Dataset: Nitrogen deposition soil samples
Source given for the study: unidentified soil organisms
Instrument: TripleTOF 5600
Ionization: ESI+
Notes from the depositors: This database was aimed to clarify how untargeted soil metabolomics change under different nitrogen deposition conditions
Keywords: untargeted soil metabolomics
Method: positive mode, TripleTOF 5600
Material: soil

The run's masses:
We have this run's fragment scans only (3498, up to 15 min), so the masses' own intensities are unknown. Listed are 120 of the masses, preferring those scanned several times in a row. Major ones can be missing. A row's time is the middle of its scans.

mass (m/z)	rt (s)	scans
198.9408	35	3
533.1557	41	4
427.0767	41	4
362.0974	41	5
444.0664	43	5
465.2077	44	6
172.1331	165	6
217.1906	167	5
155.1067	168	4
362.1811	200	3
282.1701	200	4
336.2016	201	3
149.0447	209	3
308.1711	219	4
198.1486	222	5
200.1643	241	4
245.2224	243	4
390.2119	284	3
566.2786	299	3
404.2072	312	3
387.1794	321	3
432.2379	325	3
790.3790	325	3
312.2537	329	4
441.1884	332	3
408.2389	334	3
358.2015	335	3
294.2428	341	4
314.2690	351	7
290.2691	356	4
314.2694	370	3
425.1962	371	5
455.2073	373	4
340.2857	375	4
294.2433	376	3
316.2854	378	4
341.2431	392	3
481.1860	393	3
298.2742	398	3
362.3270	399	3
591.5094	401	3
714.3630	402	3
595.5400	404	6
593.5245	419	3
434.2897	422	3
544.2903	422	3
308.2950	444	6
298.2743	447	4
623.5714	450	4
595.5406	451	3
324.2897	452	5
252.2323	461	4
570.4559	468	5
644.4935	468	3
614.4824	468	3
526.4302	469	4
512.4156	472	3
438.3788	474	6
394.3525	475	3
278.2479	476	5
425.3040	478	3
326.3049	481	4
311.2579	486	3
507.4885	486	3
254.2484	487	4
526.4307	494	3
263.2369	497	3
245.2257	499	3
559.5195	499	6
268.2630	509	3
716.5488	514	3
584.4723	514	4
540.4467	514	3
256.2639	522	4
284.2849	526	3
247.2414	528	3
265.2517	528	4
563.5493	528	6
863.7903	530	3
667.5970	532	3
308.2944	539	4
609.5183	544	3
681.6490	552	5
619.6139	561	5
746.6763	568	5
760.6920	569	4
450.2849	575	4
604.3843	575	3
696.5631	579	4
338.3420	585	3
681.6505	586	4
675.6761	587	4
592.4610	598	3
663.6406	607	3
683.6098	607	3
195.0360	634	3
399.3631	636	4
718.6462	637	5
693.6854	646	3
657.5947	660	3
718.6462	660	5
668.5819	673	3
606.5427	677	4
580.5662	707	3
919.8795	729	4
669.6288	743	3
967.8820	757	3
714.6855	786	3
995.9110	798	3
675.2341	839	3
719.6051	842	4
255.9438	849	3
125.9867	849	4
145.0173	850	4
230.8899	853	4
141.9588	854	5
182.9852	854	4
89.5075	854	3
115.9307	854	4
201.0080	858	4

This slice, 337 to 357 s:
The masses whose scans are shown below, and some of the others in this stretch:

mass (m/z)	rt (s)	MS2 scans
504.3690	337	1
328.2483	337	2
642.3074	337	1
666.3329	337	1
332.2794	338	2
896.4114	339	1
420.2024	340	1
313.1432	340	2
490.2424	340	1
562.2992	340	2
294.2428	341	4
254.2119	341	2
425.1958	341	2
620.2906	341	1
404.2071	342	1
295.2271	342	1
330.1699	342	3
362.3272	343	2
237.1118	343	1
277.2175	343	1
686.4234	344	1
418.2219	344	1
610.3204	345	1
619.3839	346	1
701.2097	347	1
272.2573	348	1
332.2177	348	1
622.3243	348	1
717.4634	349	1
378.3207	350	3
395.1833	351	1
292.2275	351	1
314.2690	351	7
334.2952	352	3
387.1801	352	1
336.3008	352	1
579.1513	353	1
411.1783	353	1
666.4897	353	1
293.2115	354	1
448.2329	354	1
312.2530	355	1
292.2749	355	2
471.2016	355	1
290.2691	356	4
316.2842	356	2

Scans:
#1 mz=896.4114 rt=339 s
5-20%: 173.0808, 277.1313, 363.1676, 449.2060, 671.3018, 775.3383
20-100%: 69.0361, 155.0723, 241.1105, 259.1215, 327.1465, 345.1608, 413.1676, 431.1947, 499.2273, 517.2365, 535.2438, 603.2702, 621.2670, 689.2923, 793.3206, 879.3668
Ion formula probably C40H66NO21+. A better scan would help confirm this.
Peak formulas, by exact mass: 173.0808 C8H13O4+ | 345.1608 C27H21+ | 363.1676 C16H27O9+ | 413.1676 C16H29O12+ | 535.2438 C24H39O13+ | 603.2702 C28H43O14+ | 621.2670 C24H45O18+ | 671.3018 C25H51O20+ | 689.2923 C28H49O19+ | 775.3383 C36H55O18+ loss of C4H11NO3 | 793.3206 C35H53O20+ loss of C5H13NO

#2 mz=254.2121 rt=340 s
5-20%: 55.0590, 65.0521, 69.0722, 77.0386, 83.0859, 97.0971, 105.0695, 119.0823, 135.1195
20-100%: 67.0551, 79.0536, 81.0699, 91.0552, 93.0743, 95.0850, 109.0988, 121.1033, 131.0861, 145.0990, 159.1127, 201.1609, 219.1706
Ion formula C15H28NO2+; adduct and structure open.
Peak formulas, by exact mass: 67.0551 C5H7+ loss of C10H21NO2 | 77.0386 C6H5+ | 79.0536 C6H7+ loss of C9H21NO2 | 81.0699 C6H9+ loss of C9H19NO2 | 83.0859 C6H11+ loss of C9H17NO2 | 91.0552 C7H7+ | 95.0850 C7H11+ loss of C8H17NO2 | 105.0695 C8H9+ | 131.0861 C10H11+

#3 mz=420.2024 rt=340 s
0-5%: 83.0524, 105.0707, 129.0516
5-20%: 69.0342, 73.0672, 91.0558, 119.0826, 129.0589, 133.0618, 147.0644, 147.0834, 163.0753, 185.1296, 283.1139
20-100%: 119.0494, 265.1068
Ion formula probably C22H30NO7+.
Peak formulas, by exact mass: 69.0342 C4H5O+ | 91.0558 C7H7+ | 105.0707 C8H9+ | 119.0494 C8H7O+ | 147.0644 C6H11O4+ | 163.0753 C10H11O2+ | 265.1068 C14H17O5+ loss of C8H13NO2

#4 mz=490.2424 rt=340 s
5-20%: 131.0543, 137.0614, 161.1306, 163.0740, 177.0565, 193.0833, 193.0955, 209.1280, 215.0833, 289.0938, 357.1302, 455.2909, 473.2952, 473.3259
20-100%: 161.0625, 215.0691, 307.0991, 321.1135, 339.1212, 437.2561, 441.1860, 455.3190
Ion formula C26H36NO8+; adduct and structure open. A better scan would help confirm this. Much of the strong signal is not assigned to this ion.

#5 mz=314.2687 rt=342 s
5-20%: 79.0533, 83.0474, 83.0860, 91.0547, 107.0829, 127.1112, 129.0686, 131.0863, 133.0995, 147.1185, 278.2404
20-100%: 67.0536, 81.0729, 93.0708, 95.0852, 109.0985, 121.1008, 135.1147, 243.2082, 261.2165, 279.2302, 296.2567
Ion formula C18H36NO3+; adduct and structure open.
Peak formulas, by exact mass: 67.0536 C5H7+ | 79.0533 C6H7+ | 83.0860 C6H11+ | 91.0547 C7H7+ | 93.0708 C7H9+ | 95.0852 C7H11+ | 121.1008 C9H13+ | 127.1112 C8H15O+ loss of C10H21NO2 | 129.0686 C10H9+ | 131.0863 C10H11+ | 147.1185 C11H15+ | 279.2302 C18H31O2+ loss of H2O + NH3 | 296.2567 C18H34NO2+ loss of H2O

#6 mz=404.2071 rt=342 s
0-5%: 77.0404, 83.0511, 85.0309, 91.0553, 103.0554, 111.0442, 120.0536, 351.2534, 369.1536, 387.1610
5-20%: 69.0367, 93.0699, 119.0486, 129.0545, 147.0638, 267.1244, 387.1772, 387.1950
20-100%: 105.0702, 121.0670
Likely formula C22H26O6 ([M+NH4]+, ion C22H30NO6+).
Peak formulas, by exact mass: 91.0553 C7H7+ | 93.0699 C7H9+ | 105.0702 C8H9+ | 111.0442 C6H7O2+ | 119.0486 C8H7O+ | 129.0545 C6H9O3+ | 147.0638 C6H11O4+ | 267.1244 C14H19O5+ loss of C8H11NO | 387.1772 C22H27O6+ loss of NH3
Candidates for C22H26O6 [M+NH4]+, with the chance of each: Cc1ccc(C2OC3COC(c4ccc(C)cc4)OC3C(C(O)CO)O2)cc1 0.47 | Cc1ccc(C2OCC(C(O)C(O)C3COC(c4ccc(C)cc4)O3)O2)cc1 0.09 | Cc1ccccc1C1OC2COC(c3ccccc3C)OC2C(C(O)CO)O1 0.04 | Cc1ccc(C2OCC(C3OC(c4ccc(C)cc4)OC3C(O)CO)O2)cc1 0.03 | none of these 0.37

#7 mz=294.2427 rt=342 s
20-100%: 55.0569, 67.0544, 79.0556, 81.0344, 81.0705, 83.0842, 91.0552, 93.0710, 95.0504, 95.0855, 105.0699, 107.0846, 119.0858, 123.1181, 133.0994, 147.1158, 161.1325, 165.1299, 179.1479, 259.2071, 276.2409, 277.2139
Ion formula C18H32NO2+; adduct and structure open.
Peak formulas, by exact mass: 67.0544 C5H7+ | 79.0556 C6H7+ | 81.0344 C5H5O+ | 81.0705 C6H9+ | 83.0842 C6H11+ | 91.0552 C7H7+ | 93.0710 C7H9+ | 95.0504 C6H7O+ loss of C12H25NO | 95.0855 C7H11+ loss of C11H21NO2 | 105.0699 C8H9+ loss of C10H23NO2 | 107.0846 C8H11+ loss of C10H21NO2 | 119.0858 C9H11+ loss of C9H21NO2 | 123.1181 C9H15+ loss of C9H17NO2 | 147.1158 C11H15+ loss of C7H17NO2 | 161.1325 C12H17+ loss of C6H15NO2 | 259.2071 C18H27O+ loss of H2O + NH3 | 277.2139 C18H29O2+ loss of NH3

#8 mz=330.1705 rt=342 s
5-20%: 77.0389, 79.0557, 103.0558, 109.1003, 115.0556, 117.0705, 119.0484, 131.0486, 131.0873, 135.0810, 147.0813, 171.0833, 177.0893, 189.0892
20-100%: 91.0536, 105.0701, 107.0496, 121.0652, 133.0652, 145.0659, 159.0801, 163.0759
Ion formula C19H24NO4+; adduct and structure open.
Peak formulas, by exact mass: 77.0389 C6H5+ | 79.0557 C6H7+ | 91.0536 C7H7+ | 103.0558 C8H7+ | 105.0701 C8H9+ | 107.0496 C7H7O+ | 109.1003 C8H13+ | 115.0556 C9H7+ | 117.0705 C9H9+ | 119.0484 C8H7O+ | 121.0652 C8H9O+ | 131.0486 C9H7O+ loss of C10H17NO3 | 131.0873 C10H11+ loss of C9H13NO4 | 133.0652 C9H9O+ loss of C10H15NO3 | 135.0810 C9H11O+ loss of C10H13NO3 | 145.0659 C10H9O+ loss of C9H15NO3 | 147.0813 C10H11O+ loss of C9H13NO3 | 159.0801 C11H11O+ loss of C8H13NO3 | 163.0759 C10H11O2+ loss of C9H13NO2

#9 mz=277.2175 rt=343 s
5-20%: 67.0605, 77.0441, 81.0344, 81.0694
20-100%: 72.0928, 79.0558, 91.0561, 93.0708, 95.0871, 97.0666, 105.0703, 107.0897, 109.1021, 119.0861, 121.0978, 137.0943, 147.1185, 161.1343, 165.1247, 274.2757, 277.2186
Ion formula C18H29O2+; adduct and structure open. May be an in-source fragment.
Peak formulas, by exact mass: 79.0558 C6H7+ loss of C12H22O2 | 81.0344 C5H5O+ loss of C13H24O | 81.0694 C6H9+ loss of C12H20O2 | 93.0708 C7H9+ loss of C11H20O2 | 95.0871 C7H11+ loss of C11H18O2 | 105.0703 C8H9+ loss of C10H20O2 | 109.1021 C8H13+ loss of C10H16O2 | 119.0861 C9H11+ loss of C9H18O2 | 147.1185 C11H15+ loss of C7H14O2 | 161.1343 C12H17+ loss of C6H12O2 | 277.2186 precursor

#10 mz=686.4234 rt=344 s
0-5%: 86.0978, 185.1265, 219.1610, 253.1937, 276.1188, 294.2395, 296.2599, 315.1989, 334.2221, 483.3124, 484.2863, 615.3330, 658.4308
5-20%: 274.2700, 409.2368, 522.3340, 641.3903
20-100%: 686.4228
Losses from the precursor: CO to 658.4308. By mass alone: 86.0978 C5H12N+. No formula scored well. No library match.

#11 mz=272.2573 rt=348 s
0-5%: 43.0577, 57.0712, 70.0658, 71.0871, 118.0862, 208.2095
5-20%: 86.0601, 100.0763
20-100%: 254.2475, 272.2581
Ion formula C16H34NO2+; adduct and structure open. May be an in-source fragment.
Peak formulas, by exact mass: 86.0601 C4H8NO+ loss of C12H26O | 100.0763 C5H10NO+ loss of C11H24O | 254.2475 C16H32NO+ loss of H2O | 272.2581 precursor

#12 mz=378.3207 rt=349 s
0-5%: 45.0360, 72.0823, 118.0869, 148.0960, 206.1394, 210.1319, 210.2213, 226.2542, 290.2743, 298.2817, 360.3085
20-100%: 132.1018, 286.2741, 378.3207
Ion formula C20H44NO5+; adduct and structure open.
Peak formulas, by exact mass: 72.0823 C4H10N+ | 132.1018 C6H14NO2+ | 286.2741 C17H36NO2+ loss of C3H8O3 | 360.3085 C20H42NO4+ loss of H2O | 378.3207 precursor
Candidates for C20H44NO5 [M]+, with the chance of each: CCCCCCCCCCCC[N+](CCO)(CC(O)CO)CC(O)CO (in silico) 0.20 | none of these 0.80

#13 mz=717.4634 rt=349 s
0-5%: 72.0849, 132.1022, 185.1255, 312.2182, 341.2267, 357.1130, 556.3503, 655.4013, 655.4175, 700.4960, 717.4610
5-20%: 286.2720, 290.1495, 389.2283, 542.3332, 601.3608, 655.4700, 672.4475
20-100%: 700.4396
Losses from the precursor: NH3 to 700.4396. Tentative formulas, best first: C40H65N2O9+, score 0.19. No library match.

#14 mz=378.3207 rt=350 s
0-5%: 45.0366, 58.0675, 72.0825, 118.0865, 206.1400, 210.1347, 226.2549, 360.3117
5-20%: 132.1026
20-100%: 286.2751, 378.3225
Ion formula C20H44NO5+; adduct and structure open.
Peak formulas, by exact mass: 132.1026 C6H14NO2+ | 286.2751 C17H36NO2+ loss of C3H8O3 | 360.3117 C20H42NO4+ loss of H2O | 378.3225 precursor
Candidates for C20H44NO5 [M]+, with the chance of each: CCCCCCCCCCCC[N+](CCO)(CC(O)CO)CC(O)CO (in silico) 0.20 | none of these 0.80

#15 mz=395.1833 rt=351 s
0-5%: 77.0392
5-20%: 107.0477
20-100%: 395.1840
Ion formula C22H28NaO5+; adduct and structure open. This ion alone may not settle the call.
Peak formulas, by exact mass: 77.0392 C6H5+ | 395.1840 precursor

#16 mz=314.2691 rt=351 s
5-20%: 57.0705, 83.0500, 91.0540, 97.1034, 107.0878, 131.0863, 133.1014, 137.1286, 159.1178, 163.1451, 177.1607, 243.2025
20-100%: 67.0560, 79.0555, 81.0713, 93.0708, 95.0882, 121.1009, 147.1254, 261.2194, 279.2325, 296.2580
Ion formula C18H36NO3+; adduct and structure open.
Peak formulas, by exact mass: 57.0705 C4H9+ | 79.0555 C6H7+ | 81.0713 C6H9+ | 83.0500 C5H7O+ | 91.0540 C7H7+ | 93.0708 C7H9+ | 121.1009 C9H13+ | 131.0863 C10H11+ | 133.1014 C10H13+ | 159.1178 C12H15+ | 261.2194 C18H29O+ loss of 2 H2O + NH3 | 279.2325 C18H31O2+ loss of H2O + NH3 | 296.2580 C18H34NO2+ loss of H2O

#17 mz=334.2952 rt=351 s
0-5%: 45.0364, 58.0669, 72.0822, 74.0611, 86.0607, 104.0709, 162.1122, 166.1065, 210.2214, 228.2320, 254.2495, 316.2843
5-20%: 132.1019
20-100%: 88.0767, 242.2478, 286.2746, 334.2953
Likely formula C18H39NO4 ([M+H]+, ion C18H40NO4+).
Peak formulas, by exact mass: 86.0607 C4H8NO+ | 88.0767 C4H10NO+ | 104.0709 C4H10NO2+ | 132.1019 C6H14NO2+ | 162.1122 C7H16NO3+ loss of C11H24O | 166.1065 C6H16NO4+ loss of C12H24 | 242.2478 C15H32NO+ loss of C3H8O3 | 254.2495 C16H32NO+ | 286.2746 C17H36NO2+ loss of CH4O2 | 316.2843 C18H38NO3+ loss of H2O | 334.2953 precursor
Candidates for C18H39NO4 [M+H]+, with the chance of each: CCCCCCCCCCCC[N+]([O-])(CCO)CCOCCO (in silico) 0.12 | 3-[2,3-dihydroxypropyl(dodecyl)amino]propane-1,2-diol, CCCCCCCCCCCCN(CC(O)CO)CC(O)CO 0.11 | none of these 0.77

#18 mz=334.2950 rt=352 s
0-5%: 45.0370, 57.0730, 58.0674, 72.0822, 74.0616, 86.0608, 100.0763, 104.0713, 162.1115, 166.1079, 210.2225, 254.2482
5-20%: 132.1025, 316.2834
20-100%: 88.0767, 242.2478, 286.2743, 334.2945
Likely formula C18H39NO4 ([M+H]+, ion C18H40NO4+).
Peak formulas, by exact mass: 74.0616 C3H8NO+ | 86.0608 C4H8NO+ | 88.0767 C4H10NO+ | 104.0713 C4H10NO2+ | 132.1025 C6H14NO2+ | 162.1115 C7H16NO3+ loss of C11H24O | 166.1079 C6H16NO4+ loss of C12H24 | 242.2478 C15H32NO+ loss of C3H8O3 | 254.2482 C16H32NO+ | 286.2743 C17H36NO2+ loss of CH4O2 | 316.2834 C18H38NO3+ loss of H2O | 334.2945 precursor
Candidates for C18H39NO4 [M+H]+, with the chance of each: CCCCCCCCCCCC[N+]([O-])(CCO)CCOCCO (in silico) 0.12 | 3-[2,3-dihydroxypropyl(dodecyl)amino]propane-1,2-diol, CCCCCCCCCCCCN(CC(O)CO)CC(O)CO 0.11 | none of these 0.77

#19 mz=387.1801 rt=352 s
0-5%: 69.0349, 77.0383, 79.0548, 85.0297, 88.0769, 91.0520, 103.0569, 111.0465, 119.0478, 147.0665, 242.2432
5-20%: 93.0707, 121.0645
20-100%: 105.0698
Likely formula C22H26O6 ([M+H]+, ion C22H27O6+).
Peak formulas, by exact mass: 69.0349 C4H5O+ | 77.0383 C6H5+ | 93.0707 C7H9+ | 105.0698 C8H9+ | 121.0645 C8H9O+
Candidates for C22H26O6 [M+H]+, with the chance of each: Cc1ccc(C2OC3COC(c4ccc(C)cc4)OC3C(C(O)CO)O2)cc1 0.51 | Cc1ccc(C2OCC(C3OC(c4ccc(C)cc4)OC3C(O)CO)O2)cc1 0.05 | Cc1ccc(C2OCC(C(O)C(O)C3COC(c4ccc(C)cc4)O3)O2)cc1 0.04 | none of these 0.40

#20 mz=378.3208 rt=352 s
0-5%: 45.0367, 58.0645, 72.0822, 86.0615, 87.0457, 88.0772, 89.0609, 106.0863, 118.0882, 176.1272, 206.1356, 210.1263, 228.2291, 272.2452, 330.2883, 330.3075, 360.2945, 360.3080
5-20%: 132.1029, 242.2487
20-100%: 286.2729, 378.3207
Ion formula C20H44NO5+; adduct and structure open.
Peak formulas, by exact mass: 72.0822 C4H10N+ | 86.0615 C4H8NO+ | 87.0457 C4H7O2+ | 88.0772 C4H10NO+ | 132.1029 C6H14NO2+ | 176.1272 C8H18NO3+ | 242.2487 C15H32NO+ loss of C5H12O4 | 286.2729 C17H36NO2+ loss of C3H8O3 | 360.3080 C20H42NO4+ loss of H2O | 378.3207 precursor
Candidates for C20H44NO5 [M]+, with the chance of each: CCCCCCCCCCCC[N+](CCO)(CC(O)CO)CC(O)CO (in silico) 0.20 | none of these 0.80

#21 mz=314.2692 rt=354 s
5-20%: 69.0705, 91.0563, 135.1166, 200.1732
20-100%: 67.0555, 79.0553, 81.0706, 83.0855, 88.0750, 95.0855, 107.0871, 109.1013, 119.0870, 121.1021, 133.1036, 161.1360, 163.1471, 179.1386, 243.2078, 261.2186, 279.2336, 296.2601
Ion formula C18H36NO3+; adduct and structure open.
Peak formulas, by exact mass: 67.0555 C5H7+ | 69.0705 C5H9+ | 79.0553 C6H7+ | 81.0706 C6H9+ | 83.0855 C6H11+ | 88.0750 C4H10NO+ | 95.0855 C7H11+ | 107.0871 C8H11+ | 109.1013 C8H13+ | 119.0870 C9H11+ | 121.1021 C9H13+ | 135.1166 C10H15+ | 163.1471 C12H19+ | 279.2336 C18H31O2+ loss of H2O + NH3 | 296.2601 C18H34NO2+ loss of H2O

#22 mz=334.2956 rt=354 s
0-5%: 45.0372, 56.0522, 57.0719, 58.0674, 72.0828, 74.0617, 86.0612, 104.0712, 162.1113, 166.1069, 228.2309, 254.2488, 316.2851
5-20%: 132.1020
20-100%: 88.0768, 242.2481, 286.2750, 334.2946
Likely formula C18H39NO4 ([M+H]+, ion C18H40NO4+).
Peak formulas, by exact mass: 88.0768 C4H10NO+ | 104.0712 C4H10NO2+ | 132.1020 C6H14NO2+ | 162.1113 C7H16NO3+ loss of C11H24O | 166.1069 C6H16NO4+ loss of C12H24 | 242.2481 C15H32NO+ loss of C3H8O3 | 286.2750 C17H36NO2+ loss of CH4O2 | 316.2851 C18H38NO3+ loss of H2O | 334.2946 precursor
Candidates for C18H39NO4 [M+H]+, with the chance of each: CCCCCCCCCCCC[N+]([O-])(CCO)CCOCCO (in silico) 0.12 | 3-[2,3-dihydroxypropyl(dodecyl)amino]propane-1,2-diol, CCCCCCCCCCCCN(CC(O)CO)CC(O)CO 0.11 | none of these 0.77

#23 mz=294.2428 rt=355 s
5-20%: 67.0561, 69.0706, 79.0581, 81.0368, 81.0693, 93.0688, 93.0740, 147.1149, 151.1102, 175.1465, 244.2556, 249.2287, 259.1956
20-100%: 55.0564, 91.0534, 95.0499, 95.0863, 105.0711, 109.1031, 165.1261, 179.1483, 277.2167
Ion formula C18H32NO2+; adduct and structure open.
Peak formulas, by exact mass: 69.0706 C5H9+ | 81.0693 C6H9+ | 91.0534 C7H7+ | 93.0688 C7H9+ | 95.0499 C6H7O+ loss of C12H25NO | 95.0863 C7H11+ loss of C11H21NO2 | 105.0711 C8H9+ loss of C10H23NO2 | 165.1261 C11H17O+ loss of C7H15NO | 277.2167 C18H29O2+ loss of NH3

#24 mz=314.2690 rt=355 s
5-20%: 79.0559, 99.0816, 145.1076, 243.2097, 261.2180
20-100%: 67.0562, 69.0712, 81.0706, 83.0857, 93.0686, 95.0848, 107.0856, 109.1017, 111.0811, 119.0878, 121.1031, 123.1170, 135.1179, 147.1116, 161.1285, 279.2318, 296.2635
Ion formula C18H36NO3+; adduct and structure open.
Peak formulas, by exact mass: 69.0712 C5H9+ | 79.0559 C6H7+ | 81.0706 C6H9+ | 83.0857 C6H11+ | 93.0686 C7H9+ | 95.0848 C7H11+ | 99.0816 C6H11O+ | 107.0856 C8H11+ | 109.1017 C8H13+ | 111.0811 C7H11O+ | 123.1170 C9H15+ loss of C9H21NO3 | 135.1179 C10H15+ | 243.2097 C18H27+ | 279.2318 C18H31O2+ loss of H2O + NH3

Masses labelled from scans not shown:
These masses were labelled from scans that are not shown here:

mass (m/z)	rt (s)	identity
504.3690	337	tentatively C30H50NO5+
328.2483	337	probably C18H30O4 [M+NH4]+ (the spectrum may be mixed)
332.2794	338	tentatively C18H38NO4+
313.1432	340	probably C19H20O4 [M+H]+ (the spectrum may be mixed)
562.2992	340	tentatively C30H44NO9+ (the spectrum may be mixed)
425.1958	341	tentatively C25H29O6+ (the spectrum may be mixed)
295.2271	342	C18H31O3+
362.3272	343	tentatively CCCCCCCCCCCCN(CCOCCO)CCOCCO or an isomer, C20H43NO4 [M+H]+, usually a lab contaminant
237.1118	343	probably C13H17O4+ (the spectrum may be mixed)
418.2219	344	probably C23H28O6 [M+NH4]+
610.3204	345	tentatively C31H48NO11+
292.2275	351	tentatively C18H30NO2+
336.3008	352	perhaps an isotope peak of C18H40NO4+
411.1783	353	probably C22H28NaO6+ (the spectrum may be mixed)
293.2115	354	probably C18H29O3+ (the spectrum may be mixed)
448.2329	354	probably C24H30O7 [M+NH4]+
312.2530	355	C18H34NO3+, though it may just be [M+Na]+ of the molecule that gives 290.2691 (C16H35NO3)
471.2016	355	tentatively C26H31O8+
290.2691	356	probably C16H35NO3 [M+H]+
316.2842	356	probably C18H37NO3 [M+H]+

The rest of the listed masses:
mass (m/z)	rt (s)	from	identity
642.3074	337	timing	probably [2M+NH4]+ of the molecule that gives 313.1432 (C19H20O4)
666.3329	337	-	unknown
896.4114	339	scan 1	tentatively C40H66NO21+
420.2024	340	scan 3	tentatively C22H30NO7+
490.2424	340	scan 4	probably C26H36NO8+ (the spectrum may be mixed)
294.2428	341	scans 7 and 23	C18H32NO2+
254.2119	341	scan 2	C15H28NO2+
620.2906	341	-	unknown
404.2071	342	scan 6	probably C22H26O6 [M+NH4]+
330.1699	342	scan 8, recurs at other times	C19H24NO4+ (perhaps background, or a peak's tail)
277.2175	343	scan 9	C18H29O2+
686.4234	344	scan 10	unknown
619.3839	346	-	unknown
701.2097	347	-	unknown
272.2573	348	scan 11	C16H34NO2+
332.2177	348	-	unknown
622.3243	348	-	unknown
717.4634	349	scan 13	unknown
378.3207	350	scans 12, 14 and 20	C20H44NO5+
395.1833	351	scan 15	probably C22H28NaO5+
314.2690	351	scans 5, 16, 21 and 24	C18H36NO3+
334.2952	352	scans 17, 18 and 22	probably C18H39NO4 [M+H]+
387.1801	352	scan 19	probably C22H26O6 [M+H]+
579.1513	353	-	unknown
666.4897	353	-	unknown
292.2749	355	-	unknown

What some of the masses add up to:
- At 340 s, 2 masses probably come from one molecule, C19H20O4: 313.1432 [M+H]+ and 642.3074 [2M+NH4]+.